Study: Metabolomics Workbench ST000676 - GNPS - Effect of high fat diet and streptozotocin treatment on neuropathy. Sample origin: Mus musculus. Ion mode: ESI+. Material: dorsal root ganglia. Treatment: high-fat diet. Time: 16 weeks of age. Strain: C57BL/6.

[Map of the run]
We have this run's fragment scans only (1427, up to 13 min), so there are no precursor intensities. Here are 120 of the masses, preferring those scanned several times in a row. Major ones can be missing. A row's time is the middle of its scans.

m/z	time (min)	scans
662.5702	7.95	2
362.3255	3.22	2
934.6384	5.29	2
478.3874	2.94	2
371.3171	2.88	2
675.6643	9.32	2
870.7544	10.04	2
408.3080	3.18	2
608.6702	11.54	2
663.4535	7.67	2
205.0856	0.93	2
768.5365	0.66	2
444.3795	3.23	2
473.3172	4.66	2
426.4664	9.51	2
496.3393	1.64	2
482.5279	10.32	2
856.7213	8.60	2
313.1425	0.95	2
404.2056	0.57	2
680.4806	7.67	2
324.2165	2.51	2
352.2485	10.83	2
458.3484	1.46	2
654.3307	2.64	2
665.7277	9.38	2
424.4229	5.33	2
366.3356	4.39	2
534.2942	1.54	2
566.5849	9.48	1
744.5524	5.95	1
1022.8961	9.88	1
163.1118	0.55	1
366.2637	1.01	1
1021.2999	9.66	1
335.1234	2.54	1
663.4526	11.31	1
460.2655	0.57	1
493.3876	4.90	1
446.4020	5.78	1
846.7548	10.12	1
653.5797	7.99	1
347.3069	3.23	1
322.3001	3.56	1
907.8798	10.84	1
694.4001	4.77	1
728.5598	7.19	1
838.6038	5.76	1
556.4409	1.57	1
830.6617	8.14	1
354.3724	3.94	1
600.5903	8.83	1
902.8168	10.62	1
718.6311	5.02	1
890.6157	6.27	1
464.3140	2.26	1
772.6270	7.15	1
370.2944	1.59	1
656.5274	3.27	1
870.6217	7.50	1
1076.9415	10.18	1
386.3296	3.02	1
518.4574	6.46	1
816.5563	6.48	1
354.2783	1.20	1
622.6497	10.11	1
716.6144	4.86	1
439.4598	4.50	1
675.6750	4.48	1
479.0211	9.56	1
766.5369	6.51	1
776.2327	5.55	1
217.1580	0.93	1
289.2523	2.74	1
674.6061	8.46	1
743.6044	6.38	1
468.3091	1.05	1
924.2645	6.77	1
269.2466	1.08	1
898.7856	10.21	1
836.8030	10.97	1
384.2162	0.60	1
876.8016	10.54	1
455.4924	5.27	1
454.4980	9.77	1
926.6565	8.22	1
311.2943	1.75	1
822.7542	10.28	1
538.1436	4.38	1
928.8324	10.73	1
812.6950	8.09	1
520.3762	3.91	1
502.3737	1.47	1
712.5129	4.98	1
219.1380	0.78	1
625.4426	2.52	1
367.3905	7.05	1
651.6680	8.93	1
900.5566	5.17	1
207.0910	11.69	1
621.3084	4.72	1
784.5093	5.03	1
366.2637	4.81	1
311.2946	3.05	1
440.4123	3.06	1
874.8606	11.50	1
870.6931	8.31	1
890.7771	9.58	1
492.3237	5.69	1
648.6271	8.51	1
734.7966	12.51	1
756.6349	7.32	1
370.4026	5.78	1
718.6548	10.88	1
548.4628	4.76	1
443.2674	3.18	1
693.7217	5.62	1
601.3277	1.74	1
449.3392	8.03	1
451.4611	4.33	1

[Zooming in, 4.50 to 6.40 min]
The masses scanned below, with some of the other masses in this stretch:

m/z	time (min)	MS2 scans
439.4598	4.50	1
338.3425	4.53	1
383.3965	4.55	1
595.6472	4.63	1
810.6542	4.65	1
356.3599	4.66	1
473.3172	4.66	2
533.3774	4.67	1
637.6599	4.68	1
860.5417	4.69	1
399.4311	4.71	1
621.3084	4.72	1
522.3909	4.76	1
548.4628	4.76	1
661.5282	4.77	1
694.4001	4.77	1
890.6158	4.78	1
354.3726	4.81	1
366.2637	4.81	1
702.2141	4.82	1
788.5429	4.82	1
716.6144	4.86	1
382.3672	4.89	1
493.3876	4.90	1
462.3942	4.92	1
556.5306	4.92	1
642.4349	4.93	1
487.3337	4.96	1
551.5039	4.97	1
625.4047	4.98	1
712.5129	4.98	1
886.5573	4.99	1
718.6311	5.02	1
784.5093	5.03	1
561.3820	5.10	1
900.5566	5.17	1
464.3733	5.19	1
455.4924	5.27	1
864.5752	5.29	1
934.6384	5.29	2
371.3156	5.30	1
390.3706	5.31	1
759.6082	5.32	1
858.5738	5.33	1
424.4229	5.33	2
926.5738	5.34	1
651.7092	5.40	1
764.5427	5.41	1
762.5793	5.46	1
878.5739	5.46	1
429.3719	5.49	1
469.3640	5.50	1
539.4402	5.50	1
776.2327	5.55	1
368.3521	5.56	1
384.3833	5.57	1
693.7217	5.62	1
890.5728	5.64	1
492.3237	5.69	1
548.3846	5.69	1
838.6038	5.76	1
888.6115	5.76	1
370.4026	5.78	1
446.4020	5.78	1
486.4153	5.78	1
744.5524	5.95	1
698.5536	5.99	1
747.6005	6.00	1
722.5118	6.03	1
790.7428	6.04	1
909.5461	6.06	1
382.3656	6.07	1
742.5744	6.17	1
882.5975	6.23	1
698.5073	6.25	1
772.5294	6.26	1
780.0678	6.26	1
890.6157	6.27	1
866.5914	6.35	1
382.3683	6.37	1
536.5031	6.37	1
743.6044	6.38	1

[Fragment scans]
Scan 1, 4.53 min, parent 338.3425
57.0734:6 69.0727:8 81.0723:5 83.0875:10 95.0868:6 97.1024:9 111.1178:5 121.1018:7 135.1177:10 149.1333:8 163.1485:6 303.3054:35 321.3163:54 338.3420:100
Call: The ion is C22H44NO+. (p = 1.00). Class: Fatty Acyls.
Assigned peaks: 111.1178 C8H15+ | 121.1018 C9H13+ | 135.1177 C10H15+ | 149.1333 C11H17+ | 163.1485 C12H19+ | 303.3054 C22H39+ (H2O + NH3 lost) | 321.3163 C22H41O+ (NH3 lost) | 338.3420 C22H44NO+ (precursor)

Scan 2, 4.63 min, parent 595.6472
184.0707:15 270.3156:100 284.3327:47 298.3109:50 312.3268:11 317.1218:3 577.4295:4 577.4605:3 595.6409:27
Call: Candidate ion formulas, none certain: C39H83N2O+, score 0.26.

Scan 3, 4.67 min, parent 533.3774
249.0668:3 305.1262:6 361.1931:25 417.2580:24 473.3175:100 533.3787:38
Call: Candidate ion formulas, none certain: C31H53N2O3S+, score 0.10.

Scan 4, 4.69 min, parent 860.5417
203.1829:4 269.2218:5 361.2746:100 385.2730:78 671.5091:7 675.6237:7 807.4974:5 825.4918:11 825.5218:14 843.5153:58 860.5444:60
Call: Ion formula probably C48H79NO10P+.
Assigned peaks: 361.2746 C23H37O3+ | 807.4974 C48H72O8P+ (2 H2O + NH3 lost) | 843.5153 C48H76O10P+ (NH3 lost) | 860.5444 C48H79NO10P+ (precursor)

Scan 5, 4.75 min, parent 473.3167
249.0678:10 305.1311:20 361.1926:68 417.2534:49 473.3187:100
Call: Ion formula probably C29H46O3P+. (p = 0.72). Class: Benzene and substituted derivatives.
Assigned peaks: 249.0678 C13H14O3P+ | 305.1311 C17H22O3P+ | 361.1926 C21H30O3P+ | 417.2534 C25H38O3P+ (C4H8 lost) | 473.3187 C29H46O3P+ (precursor)

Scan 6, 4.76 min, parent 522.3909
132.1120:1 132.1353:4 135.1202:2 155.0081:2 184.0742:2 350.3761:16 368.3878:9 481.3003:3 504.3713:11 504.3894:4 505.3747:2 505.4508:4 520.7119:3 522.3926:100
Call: The ion is C27H57NO6P+.

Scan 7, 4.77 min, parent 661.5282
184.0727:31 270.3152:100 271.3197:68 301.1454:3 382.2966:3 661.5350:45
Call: C36H74N2O6P+; most likely C36H73N2O6P as [M+H]+. No structure assigned. (p = 0.81).
Assigned peaks: 184.0727 C5H15NO4P+ | 270.3152 C18H40N+ | 661.5350 C36H74N2O6P+ (precursor)

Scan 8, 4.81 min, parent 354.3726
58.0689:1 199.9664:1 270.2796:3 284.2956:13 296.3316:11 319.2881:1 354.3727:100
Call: The ion is C23H48NO+. (p = 0.94).
Assigned peaks: 270.2796 C17H36NO+ (C6H12 lost) | 284.2956 C18H38NO+ (C5H10 lost) | 296.3316 C20H42N+ (C3H6O lost) | 354.3727 C23H48NO+ (precursor)

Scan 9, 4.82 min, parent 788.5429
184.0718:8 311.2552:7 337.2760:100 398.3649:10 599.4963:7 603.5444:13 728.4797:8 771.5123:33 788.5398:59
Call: The ion is C42H79NO10P+. (p = 0.97). Class: Glycerophospholipids.
Assigned peaks: 398.3649 C24H48NO3+ | 788.5398 C42H79NO10P+ (precursor)

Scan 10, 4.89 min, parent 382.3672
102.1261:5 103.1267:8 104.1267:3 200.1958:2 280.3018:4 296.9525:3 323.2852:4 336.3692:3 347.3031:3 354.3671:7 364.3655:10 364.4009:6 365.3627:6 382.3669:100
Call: Ion formula probably C24H48NO2+. This scan alone may not settle the call.

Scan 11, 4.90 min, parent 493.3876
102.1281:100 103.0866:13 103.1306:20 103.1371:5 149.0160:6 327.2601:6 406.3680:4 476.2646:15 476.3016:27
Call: Low-mass fragments fit 103.0866 C4H11N2O+, 102.1281 C6H16N+.

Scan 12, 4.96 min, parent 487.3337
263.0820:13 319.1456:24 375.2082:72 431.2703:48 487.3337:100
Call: C30H48O3P+; most likely C30H47O3P as [M+H]+. No structure assigned. (p = 0.98).
Assigned peaks: 263.0820 C14H16O3P+ | 319.1456 C18H24O3P+ | 375.2082 C22H32O3P+ | 431.2703 C26H40O3P+ (C4H8 lost) | 487.3337 C30H48O3P+ (precursor)
Structure candidates for C30H47O3P [M+H]+, most likely first: CCP(=O)(Oc1ccc(C(C)(C)C)cc1C(C)(C)C)Oc1ccc(C(C)(C)C)cc1C(C)(C)C (in silico), p=0.08 | bis(2,4-ditert-butyl-6-methylphenyl) hydrogen phosphite, Cc1cc(C(C)(C)C)cc(C(C)(C)C)c1OP(O)Oc1c(C)cc(C(C)(C)C)cc1C(C)(C)C, p=0.06 | bis(2,4-ditert-butylphenyl) ethyl phosphite, CCOP(Oc1ccc(C(C)(C)C)cc1C(C)(C)C)Oc1ccc(C(C)(C)C)cc1C(C)(C)C, p=0.04 | bis(2,6-ditert-butyl-4-methylphenyl) hydrogen phosphite, Cc1cc(C(C)(C)C)c(OP(O)Oc2c(C(C)(C)C)cc(C)cc2C(C)(C)C)c(C(C)(C)C)c1, p=0.04 | other, p=0.78

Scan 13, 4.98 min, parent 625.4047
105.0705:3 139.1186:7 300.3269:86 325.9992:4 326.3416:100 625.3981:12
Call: Candidate ion formulas, none certain: C33H57N2O9+, score 0.17.

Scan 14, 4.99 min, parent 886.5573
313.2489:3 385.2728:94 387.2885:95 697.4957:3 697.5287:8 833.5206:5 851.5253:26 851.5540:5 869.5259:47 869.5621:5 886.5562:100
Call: C50H81NO10P+; most likely C50H77O10P as [M+NH4]+. No structure assigned. (p = 0.98). Class: Glycerophospholipids.
Assigned peaks: 387.2885 C25H39O3+ | 851.5253 C50H76O9P+ (H2O + NH3 lost) | 886.5562 C50H81NO10P+ (precursor)

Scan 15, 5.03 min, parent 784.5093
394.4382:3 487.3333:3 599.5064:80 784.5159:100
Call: PS 36:4, C42H74NO10P, [M+H]+; phosphatidylserine by its class-specific fragments.
Assigned peaks: 487.3333 C30H48O3P+ | 599.5064 C39H67O4+ | 784.5159 C42H75NO10P+ (precursor)

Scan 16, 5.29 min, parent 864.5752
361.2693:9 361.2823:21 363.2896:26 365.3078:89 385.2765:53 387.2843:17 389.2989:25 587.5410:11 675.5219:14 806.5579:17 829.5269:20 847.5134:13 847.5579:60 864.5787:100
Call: The ion is C48H83NO10P+. (p = 0.91). Class: Glycerophospholipids.
Assigned peaks: 363.2896 C23H39O3+ | 587.5410 C39H71O3+ | 675.5219 C41H71O7+ | 864.5787 C48H83NO10P+ (precursor)

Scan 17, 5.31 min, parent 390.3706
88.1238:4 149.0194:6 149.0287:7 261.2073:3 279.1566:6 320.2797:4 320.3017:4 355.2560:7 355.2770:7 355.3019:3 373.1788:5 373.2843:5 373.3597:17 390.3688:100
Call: Ion formula probably C24H49NNaO+. This ion alone may not settle the call.

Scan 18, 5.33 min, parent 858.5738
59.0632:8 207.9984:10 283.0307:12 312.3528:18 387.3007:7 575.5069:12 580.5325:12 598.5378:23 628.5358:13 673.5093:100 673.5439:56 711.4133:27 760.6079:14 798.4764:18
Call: Ion formula probably C50H76N5O7+. This ion alone may not settle the call. (p = 0.58).
Assigned peaks: 283.0307 C9H7N4O7+ | 387.3007 C24H39N2O2+ | 711.4133 C44H57NO7+•

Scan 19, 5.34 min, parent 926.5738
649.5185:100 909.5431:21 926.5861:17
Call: Fragments are those of a phosphatidylinositol. Mass fits PI 40:7, C49H81O13P, as [M+NH4]+. Only the total of carbons and double bonds is known.

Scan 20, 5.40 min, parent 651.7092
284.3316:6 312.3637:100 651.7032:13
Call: Candidate ion formulas, none certain: C43H91N2O+, score 0.19.

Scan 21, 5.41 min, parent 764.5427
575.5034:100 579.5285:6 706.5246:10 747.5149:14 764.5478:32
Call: phosphatidylglycerol (or its isomer BMP); PG 34:2; C40H75O10P; [M+NH4]+.
Assigned peaks: 575.5034 C37H67O4+ | 747.5149 C40H76O10P+ (NH3 lost) | 764.5478 C40H79NO10P+ (precursor)

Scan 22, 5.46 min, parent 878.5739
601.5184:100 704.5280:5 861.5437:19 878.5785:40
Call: Fragments are those of a phosphatidylinositol. Mass fits PI 36:3, C45H81O13P, as [M+NH4]+.
Assigned peaks: 601.5184 C39H69O4+ | 704.5280 C38H74NO10+ | 878.5785 C45H85NO13P+ (precursor)

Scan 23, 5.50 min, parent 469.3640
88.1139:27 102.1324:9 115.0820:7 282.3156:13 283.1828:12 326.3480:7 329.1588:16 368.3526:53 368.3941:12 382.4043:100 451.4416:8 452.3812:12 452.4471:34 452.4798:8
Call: Ion formula probably C29H50NaO3+. This ion alone may not settle the call.

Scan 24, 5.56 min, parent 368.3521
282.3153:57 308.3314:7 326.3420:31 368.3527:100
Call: The ion is C23H46NO2+. (p = 0.98).
Assigned peaks: 282.3153 C19H40N+ (C4H6O2 lost) | 308.3314 C21H42N+ (C2H4O2 lost) | 326.3420 C21H44NO+ (C2H2O lost) | 368.3527 C23H46NO2+ (precursor)

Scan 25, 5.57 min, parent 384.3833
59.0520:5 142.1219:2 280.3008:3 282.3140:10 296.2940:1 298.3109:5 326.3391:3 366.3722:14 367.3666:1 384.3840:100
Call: The ion is C24H50NO2+. (p = 0.99).
Assigned peaks: 142.1219 C8H16NO+ | 280.3008 C19H38N+ | 296.2940 C19H38NO+ (C5H12O lost) | 298.3109 C19H40NO+ (C5H10O lost) | 366.3722 C24H48NO+ (H2O lost) | 384.3840 C24H50NO2+ (precursor)

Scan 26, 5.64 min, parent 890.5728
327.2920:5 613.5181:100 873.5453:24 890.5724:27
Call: phosphatidylinositol; PI 37:4; C46H81O13P; [M+NH4]+.
Assigned peaks: 613.5181 C40H69O4+ | 873.5453 C46H82O13P+ (NH3 lost) | 890.5724 C46H85NO13P+ (precursor)

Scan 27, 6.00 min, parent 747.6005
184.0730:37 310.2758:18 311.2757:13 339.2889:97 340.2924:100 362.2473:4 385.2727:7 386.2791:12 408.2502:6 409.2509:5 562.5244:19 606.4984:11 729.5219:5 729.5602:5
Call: Ion formula probably C41H84N2O7P+. (p = 0.75).
Assigned peaks: 184.0730 C5H15NO4P+ | 310.2758 C19H36NO2+ | 339.2889 C21H39O3+ | 408.2502 C19H39NO6P+

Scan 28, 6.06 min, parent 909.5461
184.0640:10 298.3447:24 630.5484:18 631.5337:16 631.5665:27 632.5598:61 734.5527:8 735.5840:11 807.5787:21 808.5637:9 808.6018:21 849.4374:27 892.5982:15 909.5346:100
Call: Likely the lipid PI 38:4 (C47H83O13P, [M+Na]+). This scan alone may not settle the call. (p = 0.71)

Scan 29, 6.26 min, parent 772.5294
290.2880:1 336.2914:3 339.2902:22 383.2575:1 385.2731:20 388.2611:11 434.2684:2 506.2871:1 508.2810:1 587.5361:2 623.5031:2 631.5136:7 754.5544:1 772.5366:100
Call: Mass differences fit C2H8NO4P to 631.5136. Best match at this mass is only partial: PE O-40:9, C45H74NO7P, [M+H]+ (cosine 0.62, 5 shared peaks).

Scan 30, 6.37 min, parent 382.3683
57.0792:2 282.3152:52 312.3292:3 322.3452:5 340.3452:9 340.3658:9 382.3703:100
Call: Candidate ion formulas, none certain: C24H48NO2+, score 0.67. Top candidate: [M+H]+ of C24H47NO2. Assuming C24H48NO2+: fragments: 322.3452 C22H44N+, 282.3152 C19H40N+.

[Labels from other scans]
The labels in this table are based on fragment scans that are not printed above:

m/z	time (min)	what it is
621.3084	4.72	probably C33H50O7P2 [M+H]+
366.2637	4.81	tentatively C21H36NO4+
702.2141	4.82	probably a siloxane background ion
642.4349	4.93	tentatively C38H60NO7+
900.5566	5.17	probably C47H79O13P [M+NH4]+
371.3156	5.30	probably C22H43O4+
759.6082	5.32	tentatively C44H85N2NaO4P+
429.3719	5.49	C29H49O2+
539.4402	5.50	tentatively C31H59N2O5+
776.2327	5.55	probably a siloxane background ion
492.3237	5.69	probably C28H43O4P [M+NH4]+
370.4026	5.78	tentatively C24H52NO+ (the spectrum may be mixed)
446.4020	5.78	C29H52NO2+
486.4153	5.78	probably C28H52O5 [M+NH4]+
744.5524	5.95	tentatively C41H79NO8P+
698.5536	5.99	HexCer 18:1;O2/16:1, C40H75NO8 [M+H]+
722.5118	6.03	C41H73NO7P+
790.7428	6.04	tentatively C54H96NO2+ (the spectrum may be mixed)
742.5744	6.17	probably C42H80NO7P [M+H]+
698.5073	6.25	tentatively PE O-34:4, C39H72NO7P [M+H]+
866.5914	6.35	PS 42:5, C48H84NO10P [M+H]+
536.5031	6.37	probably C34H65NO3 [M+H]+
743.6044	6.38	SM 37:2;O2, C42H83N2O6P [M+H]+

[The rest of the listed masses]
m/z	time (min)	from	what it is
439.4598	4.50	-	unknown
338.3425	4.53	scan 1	C22H44NO+
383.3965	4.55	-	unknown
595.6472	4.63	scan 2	unknown
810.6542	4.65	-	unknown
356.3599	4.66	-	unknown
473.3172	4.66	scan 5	tentatively C29H46O3P+
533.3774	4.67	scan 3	unknown
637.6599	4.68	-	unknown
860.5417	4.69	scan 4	tentatively C48H79NO10P+
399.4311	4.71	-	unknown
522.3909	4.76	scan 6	probably C27H57NO6P+
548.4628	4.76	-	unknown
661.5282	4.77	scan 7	probably C36H73N2O6P [M+H]+
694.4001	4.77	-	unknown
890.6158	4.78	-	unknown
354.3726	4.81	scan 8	C23H48NO+
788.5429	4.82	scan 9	C42H79NO10P+
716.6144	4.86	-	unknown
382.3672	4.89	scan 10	tentatively C24H48NO2+
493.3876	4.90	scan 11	unknown
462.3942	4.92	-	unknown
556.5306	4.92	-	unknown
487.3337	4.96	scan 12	probably C30H47O3P [M+H]+
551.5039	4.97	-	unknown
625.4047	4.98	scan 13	unknown
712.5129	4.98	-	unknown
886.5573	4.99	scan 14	probably C50H77O10P [M+NH4]+
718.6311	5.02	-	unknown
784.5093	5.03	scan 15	PS 36:4, C42H74NO10P [M+H]+
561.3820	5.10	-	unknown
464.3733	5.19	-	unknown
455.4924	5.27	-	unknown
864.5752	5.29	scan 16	C48H83NO10P+
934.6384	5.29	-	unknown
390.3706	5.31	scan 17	tentatively C24H49NNaO+
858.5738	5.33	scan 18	tentatively C50H76N5O7+
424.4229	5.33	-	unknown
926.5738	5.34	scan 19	PI 40:7, C49H81O13P [M+NH4]+
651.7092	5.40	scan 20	unknown
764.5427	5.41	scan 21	PG 34:2 or its isomer BMP, C40H75O10P [M+NH4]+
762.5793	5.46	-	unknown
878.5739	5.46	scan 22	PI 36:3, C45H81O13P [M+NH4]+
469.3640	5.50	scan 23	tentatively C29H50NaO3+
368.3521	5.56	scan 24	C23H46NO2+
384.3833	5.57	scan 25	C24H50NO2+
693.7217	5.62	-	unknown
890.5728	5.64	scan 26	PI 37:4, C46H81O13P [M+NH4]+
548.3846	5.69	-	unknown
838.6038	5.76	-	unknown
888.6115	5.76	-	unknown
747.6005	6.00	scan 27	tentatively C41H84N2O7P+
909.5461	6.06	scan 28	likely PI 38:4, C47H83O13P [M+Na]+
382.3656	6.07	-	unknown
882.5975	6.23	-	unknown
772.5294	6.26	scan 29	unknown
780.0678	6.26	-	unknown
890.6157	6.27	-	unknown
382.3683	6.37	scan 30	unknown